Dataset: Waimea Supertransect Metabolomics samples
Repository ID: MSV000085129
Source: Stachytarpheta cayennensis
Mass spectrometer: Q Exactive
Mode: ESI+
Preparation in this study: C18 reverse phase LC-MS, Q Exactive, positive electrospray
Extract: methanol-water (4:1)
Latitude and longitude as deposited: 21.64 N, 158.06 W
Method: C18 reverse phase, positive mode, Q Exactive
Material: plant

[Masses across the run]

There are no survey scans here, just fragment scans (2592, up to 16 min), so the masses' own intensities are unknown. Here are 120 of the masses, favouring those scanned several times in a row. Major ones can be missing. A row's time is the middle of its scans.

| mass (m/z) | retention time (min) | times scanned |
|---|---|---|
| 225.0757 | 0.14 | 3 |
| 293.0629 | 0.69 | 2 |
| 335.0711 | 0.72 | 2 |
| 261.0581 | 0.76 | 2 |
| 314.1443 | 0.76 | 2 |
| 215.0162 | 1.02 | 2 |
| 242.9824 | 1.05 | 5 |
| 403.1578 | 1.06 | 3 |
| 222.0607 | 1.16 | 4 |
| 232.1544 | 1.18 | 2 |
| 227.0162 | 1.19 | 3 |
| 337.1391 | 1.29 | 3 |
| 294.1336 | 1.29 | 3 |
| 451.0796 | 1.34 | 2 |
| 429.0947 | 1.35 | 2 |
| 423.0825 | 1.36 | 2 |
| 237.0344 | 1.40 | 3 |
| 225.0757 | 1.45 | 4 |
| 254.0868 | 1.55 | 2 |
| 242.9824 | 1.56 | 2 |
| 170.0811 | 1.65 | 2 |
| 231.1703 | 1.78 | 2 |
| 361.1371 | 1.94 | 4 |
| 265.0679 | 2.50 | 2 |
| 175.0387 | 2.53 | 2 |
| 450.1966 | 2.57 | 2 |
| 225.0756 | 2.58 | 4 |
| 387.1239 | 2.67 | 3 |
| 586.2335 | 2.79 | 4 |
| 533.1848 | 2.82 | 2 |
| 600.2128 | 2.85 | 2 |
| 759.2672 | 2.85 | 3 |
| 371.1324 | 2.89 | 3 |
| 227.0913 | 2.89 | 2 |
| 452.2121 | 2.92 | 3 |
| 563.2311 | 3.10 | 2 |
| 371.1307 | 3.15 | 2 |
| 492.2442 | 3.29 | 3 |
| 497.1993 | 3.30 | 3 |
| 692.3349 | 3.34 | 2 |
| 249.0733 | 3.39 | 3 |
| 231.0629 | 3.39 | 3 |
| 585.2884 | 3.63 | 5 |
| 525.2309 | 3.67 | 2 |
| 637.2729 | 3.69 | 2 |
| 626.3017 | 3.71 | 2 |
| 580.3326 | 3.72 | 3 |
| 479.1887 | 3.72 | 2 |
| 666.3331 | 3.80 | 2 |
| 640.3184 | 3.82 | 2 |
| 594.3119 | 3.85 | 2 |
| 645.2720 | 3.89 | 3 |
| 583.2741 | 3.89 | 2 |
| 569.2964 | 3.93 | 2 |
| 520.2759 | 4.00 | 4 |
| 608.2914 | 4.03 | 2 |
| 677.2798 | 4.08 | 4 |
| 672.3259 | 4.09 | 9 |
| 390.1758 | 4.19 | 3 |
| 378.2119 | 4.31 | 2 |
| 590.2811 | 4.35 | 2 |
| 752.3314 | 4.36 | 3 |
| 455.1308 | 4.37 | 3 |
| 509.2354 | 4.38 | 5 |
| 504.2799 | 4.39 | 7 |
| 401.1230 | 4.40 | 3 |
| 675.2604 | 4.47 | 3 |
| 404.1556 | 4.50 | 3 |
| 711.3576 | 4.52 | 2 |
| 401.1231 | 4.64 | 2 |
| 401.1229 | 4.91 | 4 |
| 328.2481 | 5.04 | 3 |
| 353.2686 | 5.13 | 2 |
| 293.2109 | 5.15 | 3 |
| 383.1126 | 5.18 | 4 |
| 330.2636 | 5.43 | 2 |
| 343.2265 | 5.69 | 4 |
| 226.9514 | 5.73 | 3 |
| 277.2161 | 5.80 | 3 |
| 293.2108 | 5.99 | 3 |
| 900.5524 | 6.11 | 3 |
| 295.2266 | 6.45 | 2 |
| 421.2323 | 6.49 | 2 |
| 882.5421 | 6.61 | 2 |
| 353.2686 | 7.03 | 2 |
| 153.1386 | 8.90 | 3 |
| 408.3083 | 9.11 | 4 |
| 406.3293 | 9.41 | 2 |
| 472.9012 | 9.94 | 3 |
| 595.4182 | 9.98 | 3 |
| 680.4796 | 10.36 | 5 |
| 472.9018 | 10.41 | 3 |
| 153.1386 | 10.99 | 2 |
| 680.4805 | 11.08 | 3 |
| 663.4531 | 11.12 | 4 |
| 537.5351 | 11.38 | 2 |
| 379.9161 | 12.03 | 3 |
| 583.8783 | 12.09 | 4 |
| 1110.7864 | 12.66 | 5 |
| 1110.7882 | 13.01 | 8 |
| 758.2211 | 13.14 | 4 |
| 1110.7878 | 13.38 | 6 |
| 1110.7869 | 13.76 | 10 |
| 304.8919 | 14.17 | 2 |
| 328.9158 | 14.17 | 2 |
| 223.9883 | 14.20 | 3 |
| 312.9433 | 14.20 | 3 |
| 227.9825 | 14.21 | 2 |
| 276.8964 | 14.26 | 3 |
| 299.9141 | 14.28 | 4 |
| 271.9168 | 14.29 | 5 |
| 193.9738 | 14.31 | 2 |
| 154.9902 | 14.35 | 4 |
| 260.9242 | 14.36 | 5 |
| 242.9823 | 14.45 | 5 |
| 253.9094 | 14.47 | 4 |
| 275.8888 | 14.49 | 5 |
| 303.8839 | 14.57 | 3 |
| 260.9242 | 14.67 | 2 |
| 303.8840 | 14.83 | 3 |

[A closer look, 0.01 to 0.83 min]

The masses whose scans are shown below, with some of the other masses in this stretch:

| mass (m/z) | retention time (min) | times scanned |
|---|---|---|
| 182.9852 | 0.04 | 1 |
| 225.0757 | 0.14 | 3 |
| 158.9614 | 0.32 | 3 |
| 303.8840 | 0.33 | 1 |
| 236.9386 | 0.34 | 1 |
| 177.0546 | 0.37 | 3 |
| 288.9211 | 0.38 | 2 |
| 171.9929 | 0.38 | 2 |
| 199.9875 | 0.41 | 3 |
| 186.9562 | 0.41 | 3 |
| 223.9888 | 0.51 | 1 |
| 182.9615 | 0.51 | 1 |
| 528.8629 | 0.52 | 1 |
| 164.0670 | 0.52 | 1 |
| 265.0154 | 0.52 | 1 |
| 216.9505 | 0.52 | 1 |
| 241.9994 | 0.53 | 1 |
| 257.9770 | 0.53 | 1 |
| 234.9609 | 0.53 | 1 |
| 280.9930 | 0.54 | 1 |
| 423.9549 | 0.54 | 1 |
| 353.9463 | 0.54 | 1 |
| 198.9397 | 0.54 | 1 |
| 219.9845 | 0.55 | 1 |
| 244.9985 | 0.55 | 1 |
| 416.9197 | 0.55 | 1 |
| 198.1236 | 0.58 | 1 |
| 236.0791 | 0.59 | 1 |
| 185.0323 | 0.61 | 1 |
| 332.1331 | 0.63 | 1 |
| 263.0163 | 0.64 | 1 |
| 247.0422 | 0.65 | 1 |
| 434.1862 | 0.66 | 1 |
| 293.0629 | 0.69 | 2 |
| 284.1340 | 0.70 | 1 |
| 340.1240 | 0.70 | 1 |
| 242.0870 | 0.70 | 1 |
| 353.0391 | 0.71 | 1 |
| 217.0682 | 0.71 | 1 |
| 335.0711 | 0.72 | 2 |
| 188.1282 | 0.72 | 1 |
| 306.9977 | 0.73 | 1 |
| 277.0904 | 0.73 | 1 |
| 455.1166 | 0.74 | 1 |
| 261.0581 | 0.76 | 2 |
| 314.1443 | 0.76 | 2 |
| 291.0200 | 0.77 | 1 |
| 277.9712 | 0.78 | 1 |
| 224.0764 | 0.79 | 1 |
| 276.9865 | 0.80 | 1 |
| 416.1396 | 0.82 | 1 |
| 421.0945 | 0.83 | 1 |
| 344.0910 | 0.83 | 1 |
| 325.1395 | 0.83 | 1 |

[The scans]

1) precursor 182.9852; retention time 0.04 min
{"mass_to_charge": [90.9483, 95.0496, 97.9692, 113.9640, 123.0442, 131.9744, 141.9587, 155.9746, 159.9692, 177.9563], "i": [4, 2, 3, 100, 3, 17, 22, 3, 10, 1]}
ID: Likely inorganic or metal-containing ion. Estimated probability 0.80.

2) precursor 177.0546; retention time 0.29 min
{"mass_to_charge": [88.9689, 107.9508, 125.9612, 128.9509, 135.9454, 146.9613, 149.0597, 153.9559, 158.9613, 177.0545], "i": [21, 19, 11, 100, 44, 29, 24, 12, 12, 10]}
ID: Ion formula probably C10H9O3+. Some main peaks are unassigned, so the spectrum may be mixed.

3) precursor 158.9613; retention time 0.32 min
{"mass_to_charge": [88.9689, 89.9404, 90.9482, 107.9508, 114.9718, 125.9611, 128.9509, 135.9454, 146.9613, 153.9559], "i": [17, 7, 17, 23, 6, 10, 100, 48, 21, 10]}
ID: Likely salt cluster ion. Estimated probability 0.80.

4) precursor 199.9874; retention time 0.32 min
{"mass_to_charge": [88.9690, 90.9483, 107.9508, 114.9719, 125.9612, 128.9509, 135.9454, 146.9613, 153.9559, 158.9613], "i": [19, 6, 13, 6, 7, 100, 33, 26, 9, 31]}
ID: Likely inorganic or metal-containing ion. Estimated probability 0.80.

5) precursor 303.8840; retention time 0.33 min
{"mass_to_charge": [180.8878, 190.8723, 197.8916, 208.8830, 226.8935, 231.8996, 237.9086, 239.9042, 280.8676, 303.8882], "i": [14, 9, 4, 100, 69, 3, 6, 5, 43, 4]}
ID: Likely inorganic or metal-containing ion. Estimated probability 0.80.

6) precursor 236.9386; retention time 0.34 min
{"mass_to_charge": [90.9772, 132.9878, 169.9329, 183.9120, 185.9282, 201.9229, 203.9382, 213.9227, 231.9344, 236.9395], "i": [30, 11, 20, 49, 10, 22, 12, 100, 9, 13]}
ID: Likely inorganic or metal-containing ion. Estimated probability 0.80.

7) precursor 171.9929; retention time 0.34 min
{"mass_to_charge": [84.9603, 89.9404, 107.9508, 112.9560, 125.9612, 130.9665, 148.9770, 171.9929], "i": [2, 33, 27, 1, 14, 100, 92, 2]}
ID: Likely inorganic or metal-containing ion. Estimated probability 0.80.

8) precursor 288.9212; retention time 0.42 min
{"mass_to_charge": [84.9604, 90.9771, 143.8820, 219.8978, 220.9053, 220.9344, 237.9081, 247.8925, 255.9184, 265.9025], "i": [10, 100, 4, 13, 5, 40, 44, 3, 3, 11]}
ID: Likely inorganic or metal-containing ion. Estimated probability 0.80.

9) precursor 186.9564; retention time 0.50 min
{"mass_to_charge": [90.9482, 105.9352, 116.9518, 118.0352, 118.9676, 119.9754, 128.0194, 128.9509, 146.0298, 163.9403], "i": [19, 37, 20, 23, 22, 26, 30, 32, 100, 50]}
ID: Likely inorganic or metal-containing ion. Estimated probability 0.80.

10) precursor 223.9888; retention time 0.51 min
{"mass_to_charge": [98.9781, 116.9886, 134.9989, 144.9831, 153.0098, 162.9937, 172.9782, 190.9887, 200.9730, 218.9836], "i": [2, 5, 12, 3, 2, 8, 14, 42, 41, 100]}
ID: Likely metal adduct ion. Estimated probability 0.58.

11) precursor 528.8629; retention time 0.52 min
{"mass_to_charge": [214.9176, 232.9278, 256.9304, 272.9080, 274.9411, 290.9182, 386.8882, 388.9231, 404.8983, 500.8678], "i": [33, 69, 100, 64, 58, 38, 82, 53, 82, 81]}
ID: Likely inorganic or metal-containing ion. Estimated probability 0.80.

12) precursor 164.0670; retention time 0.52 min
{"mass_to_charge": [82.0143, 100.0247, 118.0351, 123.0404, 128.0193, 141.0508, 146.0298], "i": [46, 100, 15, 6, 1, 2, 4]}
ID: Reads as magnesium adduct ion (MgC6H10N3O+). Estimated probability 0.56.

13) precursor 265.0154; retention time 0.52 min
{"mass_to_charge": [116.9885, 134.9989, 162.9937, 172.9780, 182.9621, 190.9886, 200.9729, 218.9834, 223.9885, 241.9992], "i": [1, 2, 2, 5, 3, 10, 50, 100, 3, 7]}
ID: Likely metal adduct ion. Estimated probability 0.66.

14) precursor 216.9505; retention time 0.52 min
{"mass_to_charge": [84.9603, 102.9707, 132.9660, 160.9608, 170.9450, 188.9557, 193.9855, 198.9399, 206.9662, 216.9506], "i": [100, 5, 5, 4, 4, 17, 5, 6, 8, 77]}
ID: Likely inorganic or metal-containing ion. Estimated probability 0.80.

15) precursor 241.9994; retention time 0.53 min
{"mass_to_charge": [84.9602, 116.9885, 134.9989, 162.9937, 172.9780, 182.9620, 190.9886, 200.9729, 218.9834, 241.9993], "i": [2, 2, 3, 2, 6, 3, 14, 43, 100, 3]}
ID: Likely inorganic or metal-containing ion. Estimated probability 0.80.

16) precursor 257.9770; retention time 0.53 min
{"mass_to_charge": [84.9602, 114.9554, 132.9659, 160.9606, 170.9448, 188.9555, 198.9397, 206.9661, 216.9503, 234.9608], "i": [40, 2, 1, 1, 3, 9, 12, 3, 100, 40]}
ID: Likely inorganic or metal-containing ion. Estimated probability 0.80.

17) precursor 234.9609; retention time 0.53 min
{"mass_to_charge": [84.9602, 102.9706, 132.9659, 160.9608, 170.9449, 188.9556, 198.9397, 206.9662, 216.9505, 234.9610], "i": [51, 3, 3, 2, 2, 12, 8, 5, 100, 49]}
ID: Likely inorganic or metal-containing ion. Estimated probability 0.80.

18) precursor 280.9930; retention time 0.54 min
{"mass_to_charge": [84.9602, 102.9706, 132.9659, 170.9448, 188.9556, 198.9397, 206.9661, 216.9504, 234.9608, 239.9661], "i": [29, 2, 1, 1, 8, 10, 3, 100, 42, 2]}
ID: Likely inorganic or metal-containing ion. Estimated probability 0.80.

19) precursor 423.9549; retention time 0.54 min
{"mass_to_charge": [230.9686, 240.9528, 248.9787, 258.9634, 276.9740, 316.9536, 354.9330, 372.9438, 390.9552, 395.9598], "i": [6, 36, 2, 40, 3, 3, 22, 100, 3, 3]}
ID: Likely inorganic or metal-containing ion. Estimated probability 0.80.

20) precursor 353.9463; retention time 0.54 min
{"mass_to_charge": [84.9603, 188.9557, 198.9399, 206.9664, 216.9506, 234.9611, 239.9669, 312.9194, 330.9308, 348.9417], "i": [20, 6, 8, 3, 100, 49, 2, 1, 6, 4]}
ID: Likely inorganic or metal-containing ion. Estimated probability 0.80.

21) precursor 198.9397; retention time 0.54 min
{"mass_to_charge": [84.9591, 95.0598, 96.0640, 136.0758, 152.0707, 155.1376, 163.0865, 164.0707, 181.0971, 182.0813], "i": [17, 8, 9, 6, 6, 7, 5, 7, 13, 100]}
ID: Likely inorganic or metal-containing ion. A better scan would help confirm this. Estimated probability 0.78.

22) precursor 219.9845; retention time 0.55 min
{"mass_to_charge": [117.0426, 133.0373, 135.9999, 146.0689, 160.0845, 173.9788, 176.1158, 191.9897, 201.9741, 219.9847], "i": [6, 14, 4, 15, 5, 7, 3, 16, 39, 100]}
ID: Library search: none. No confident formula. Losses from the precursor: H2O to 201.9741, CO to 191.9897, CH2O2 to 173.9788.

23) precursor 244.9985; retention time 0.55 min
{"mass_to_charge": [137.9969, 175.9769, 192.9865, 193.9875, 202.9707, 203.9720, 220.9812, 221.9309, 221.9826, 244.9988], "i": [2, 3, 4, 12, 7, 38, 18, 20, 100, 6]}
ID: Likely inorganic or metal-containing ion. Estimated probability 0.80.

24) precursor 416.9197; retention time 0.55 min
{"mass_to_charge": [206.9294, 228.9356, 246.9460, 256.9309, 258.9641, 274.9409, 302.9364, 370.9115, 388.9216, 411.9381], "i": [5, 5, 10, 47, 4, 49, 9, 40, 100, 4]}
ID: Likely inorganic or metal-containing ion. Estimated probability 0.80.

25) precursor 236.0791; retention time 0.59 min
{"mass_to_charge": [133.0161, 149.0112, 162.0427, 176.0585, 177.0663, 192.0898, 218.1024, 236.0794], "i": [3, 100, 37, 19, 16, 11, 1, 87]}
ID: Ion formula probably C9H15KN3O2+. Another ion of the same compound would help confirm this. Estimated probability 0.52.

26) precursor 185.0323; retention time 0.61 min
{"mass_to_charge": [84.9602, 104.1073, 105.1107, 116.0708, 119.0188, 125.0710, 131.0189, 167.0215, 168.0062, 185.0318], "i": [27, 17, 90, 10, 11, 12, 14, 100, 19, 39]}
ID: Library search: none. No confident formula. Losses from the precursor: NH3 to 168.0062, H2O to 167.0215.

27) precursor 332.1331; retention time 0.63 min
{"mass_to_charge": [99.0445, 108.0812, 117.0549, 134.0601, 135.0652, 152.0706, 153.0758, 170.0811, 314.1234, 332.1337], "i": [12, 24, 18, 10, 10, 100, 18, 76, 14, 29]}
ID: Ion formula probably C14H22NO8+. Estimated probability 0.61.

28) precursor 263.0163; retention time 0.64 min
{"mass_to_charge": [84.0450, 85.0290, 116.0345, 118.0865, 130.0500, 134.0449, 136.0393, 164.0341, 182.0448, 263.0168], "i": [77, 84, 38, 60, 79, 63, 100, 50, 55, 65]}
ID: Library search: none. No confident formula. Low-mass fragments fit 130.0500 C5H8NO3+, 116.0345 C4H6NO3+, 85.0290 C4H5O2+, 84.0450 C4H6NO+. Often a marker: 84.0450 (glutamate or glutamine fragment); isomers are possible.

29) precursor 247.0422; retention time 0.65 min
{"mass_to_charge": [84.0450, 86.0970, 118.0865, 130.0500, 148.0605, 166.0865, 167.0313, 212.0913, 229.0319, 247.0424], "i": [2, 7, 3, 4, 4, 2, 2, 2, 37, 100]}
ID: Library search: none. Ranked ion formulas (unconfirmed): C5H15N2O5S2+, score 0.20. Losses from the precursor: H2O to 229.0319.

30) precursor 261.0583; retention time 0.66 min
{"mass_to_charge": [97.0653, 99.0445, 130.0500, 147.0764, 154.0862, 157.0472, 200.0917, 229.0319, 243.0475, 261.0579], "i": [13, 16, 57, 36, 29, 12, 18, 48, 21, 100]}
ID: Peaks explained: 243.0475 C8H12NaO7+, 229.0319 C7H10NaO7+, 99.0445 C5H7O2+. Ion C8H14NaO8+, likely [M+Na]+ of C8H14O8; structure open.

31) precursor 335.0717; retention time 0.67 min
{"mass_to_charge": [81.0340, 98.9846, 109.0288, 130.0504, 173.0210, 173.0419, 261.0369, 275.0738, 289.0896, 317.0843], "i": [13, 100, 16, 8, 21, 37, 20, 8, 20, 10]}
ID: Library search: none. No confident formula. Low-mass fragments fit 130.0504 C5H8NO3+, 109.0288 C6H5O2+, 81.0340 C5H5O+.

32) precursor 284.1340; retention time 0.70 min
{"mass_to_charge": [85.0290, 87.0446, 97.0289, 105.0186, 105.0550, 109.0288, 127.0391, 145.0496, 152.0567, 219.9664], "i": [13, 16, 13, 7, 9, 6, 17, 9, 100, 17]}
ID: The ion is C10H22NO8+. A better scan would help confirm this.

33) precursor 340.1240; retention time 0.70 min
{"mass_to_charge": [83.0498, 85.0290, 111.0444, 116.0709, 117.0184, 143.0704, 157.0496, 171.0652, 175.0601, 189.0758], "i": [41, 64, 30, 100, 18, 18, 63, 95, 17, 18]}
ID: Peaks explained: 189.0758 C8H13O5+, 171.0652 C8H11O4+, 157.0496 C7H9O4+, 111.0444 C6H7O2+, 85.0290 C4H5O2+, 83.0498 C5H7O+. Ion formula probably C12H22NO10+. Estimated probability 0.76.

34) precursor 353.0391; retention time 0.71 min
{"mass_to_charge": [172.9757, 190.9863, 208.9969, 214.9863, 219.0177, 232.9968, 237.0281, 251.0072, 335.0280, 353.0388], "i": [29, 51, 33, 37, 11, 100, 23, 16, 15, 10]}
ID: Likely metal adduct ion. Estimated probability 0.87.

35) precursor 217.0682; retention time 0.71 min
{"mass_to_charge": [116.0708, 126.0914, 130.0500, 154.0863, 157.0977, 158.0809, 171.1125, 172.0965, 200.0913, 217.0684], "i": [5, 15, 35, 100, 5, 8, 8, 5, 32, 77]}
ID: Ion formula probably C7H14NaO6+. A better scan would help confirm this. Some main peaks are unassigned, so the spectrum may be mixed.

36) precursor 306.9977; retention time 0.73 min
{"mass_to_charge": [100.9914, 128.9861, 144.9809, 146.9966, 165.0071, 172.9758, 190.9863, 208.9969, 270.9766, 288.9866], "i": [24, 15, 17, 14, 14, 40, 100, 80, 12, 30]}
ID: Reads as calcium adduct ion (CaC8H11O10+). Estimated probability 0.92.

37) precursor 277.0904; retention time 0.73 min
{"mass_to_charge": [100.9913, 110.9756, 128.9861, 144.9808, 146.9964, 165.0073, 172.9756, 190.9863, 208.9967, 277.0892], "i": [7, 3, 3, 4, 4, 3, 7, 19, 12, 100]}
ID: Reads as calcium adduct ion (CaC9H21N2O3S+). Estimated probability 0.60.

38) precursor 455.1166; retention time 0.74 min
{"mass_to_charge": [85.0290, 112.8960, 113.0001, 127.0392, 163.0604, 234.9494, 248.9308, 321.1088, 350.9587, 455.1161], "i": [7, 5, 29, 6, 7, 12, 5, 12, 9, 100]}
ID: Ion formula probably C15H28KO13+. Another ion of the same compound would help confirm this. Estimated probability 0.71.

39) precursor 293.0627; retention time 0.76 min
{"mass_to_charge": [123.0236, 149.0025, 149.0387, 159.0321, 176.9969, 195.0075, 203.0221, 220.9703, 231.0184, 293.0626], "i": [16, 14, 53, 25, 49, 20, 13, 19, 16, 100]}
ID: Reads as calcium adduct ion (CaC12H17N2O2S+). Estimated probability 0.58.

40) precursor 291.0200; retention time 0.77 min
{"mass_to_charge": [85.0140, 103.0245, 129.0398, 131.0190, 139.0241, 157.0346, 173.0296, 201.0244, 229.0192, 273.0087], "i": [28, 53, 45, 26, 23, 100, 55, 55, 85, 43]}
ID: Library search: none. No confident formula.

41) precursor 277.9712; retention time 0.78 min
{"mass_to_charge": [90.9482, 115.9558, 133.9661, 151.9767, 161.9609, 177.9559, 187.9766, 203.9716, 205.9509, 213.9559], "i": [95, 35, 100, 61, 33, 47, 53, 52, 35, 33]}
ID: Likely inorganic or metal-containing ion. Estimated probability 0.80.

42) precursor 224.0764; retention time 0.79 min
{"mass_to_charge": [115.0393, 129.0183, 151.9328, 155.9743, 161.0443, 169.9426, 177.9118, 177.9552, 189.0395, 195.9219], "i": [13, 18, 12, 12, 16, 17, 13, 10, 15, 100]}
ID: Assigned product ions: 189.0395 C7H9O6+, 161.0443 C6H9O5+, 129.0183 C5H5O4+, 115.0393 C5H7O3+. Ion C7H14NO7+, likely [M+NH4]+ of C7H10O7; structure open. Some main peaks are unassigned, so the spectrum may be mixed.

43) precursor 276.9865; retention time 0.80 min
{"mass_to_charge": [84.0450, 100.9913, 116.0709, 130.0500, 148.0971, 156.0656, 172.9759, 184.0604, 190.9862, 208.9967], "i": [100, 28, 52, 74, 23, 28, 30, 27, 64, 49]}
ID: Reads as calcium adduct ion (CaC7H9O9+). A better scan would help confirm this. Estimated probability 0.82.

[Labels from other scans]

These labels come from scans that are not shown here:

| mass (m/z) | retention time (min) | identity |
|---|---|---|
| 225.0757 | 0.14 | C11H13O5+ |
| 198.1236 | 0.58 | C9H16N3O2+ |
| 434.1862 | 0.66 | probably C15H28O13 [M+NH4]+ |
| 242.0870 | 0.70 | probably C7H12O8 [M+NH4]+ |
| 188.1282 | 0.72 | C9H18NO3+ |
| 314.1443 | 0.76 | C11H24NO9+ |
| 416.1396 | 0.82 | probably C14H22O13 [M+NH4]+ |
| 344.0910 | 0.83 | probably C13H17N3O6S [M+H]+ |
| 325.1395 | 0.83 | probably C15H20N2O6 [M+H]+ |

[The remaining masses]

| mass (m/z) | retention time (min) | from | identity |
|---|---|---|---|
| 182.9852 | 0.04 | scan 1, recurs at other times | probably an inorganic or metal-containing ion (perhaps background, or a peak's tail) |
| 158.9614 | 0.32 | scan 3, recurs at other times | probably a salt cluster ion (perhaps background, or a peak's tail) |
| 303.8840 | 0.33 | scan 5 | probably an inorganic or metal-containing ion |
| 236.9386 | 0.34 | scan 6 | probably an inorganic or metal-containing ion |
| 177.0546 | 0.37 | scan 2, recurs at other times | tentatively C10H9O3+ (the spectrum may be mixed) (perhaps background, or a peak's tail) |
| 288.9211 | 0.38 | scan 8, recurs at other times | probably an inorganic or metal-containing ion (perhaps background, or a peak's tail) |
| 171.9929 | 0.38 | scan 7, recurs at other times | probably an inorganic or metal-containing ion (perhaps background, or a peak's tail) |
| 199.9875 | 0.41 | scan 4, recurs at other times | probably an inorganic or metal-containing ion (perhaps background, or a peak's tail) |
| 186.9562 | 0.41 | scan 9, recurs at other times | probably an inorganic or metal-containing ion (perhaps background, or a peak's tail) |
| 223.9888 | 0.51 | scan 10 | probably a metal adduct ion |
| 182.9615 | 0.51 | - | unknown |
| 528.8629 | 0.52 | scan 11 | probably an inorganic or metal-containing ion |
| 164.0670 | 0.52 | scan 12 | probably a magnesium adduct ion |
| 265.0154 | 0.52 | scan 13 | probably a metal adduct ion |
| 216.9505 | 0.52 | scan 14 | probably an inorganic or metal-containing ion |
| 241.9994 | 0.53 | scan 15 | probably an inorganic or metal-containing ion |
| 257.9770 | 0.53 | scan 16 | probably an inorganic or metal-containing ion |
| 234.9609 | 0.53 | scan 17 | probably an inorganic or metal-containing ion |
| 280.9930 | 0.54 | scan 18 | probably an inorganic or metal-containing ion |
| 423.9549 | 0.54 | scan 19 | probably an inorganic or metal-containing ion |
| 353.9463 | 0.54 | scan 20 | probably an inorganic or metal-containing ion |
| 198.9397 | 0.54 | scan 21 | probably an inorganic or metal-containing ion |
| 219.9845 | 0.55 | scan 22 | unknown |
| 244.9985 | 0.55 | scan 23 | probably an inorganic or metal-containing ion |
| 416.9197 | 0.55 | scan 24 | probably an inorganic or metal-containing ion |
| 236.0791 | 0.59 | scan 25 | tentatively C9H15KN3O2+ |
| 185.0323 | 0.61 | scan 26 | unknown |
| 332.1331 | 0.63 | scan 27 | tentatively C14H22NO8+ |
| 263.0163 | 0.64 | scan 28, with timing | probably [M+K]+ of the molecule that gives 242.0870 (C7H12O8) |
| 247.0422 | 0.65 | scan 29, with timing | probably [M+Na]+ of the molecule that gives 242.0870 (C7H12O8) |
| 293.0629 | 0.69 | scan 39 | probably a calcium adduct ion |
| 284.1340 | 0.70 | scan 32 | probably C10H22NO8+ |
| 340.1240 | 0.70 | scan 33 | tentatively C12H22NO10+ |
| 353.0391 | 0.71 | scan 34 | probably a metal adduct ion |
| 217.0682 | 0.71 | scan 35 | tentatively C7H14NaO6+ (the spectrum may be mixed) |
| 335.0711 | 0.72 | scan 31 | unknown |
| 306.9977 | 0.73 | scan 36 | probably a calcium adduct ion |
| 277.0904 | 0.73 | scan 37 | probably a calcium adduct ion |
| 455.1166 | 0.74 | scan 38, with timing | probably [M+K]+ of the molecule that gives 434.1862 (C15H28O13) |
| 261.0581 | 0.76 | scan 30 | probably C8H14O8 [M+Na]+ |
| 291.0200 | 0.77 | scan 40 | unknown |
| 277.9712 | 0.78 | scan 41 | probably an inorganic or metal-containing ion |
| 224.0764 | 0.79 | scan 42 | probably C7H10O7 [M+NH4]+ (the spectrum may be mixed) |
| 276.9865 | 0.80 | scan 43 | probably a calcium adduct ion |
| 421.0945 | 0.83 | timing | probably [M+Na]+ of the molecule that gives 416.1396 (C14H22O13) |

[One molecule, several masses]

- At 0.66 min, 2 masses probably come from one molecule, C15H28O13: 434.1862 [M+NH4]+ and 455.1166 [M+K]+.
- At 0.70 min, 3 masses probably come from one molecule, C7H12O8: 242.0870 [M+NH4]+, 247.0422 [M+Na]+ and 263.0163 [M+K]+.
- At 0.82 min, 2 masses probably come from one molecule, C14H22O13: 416.1396 [M+NH4]+ and 421.0945 [M+Na]+.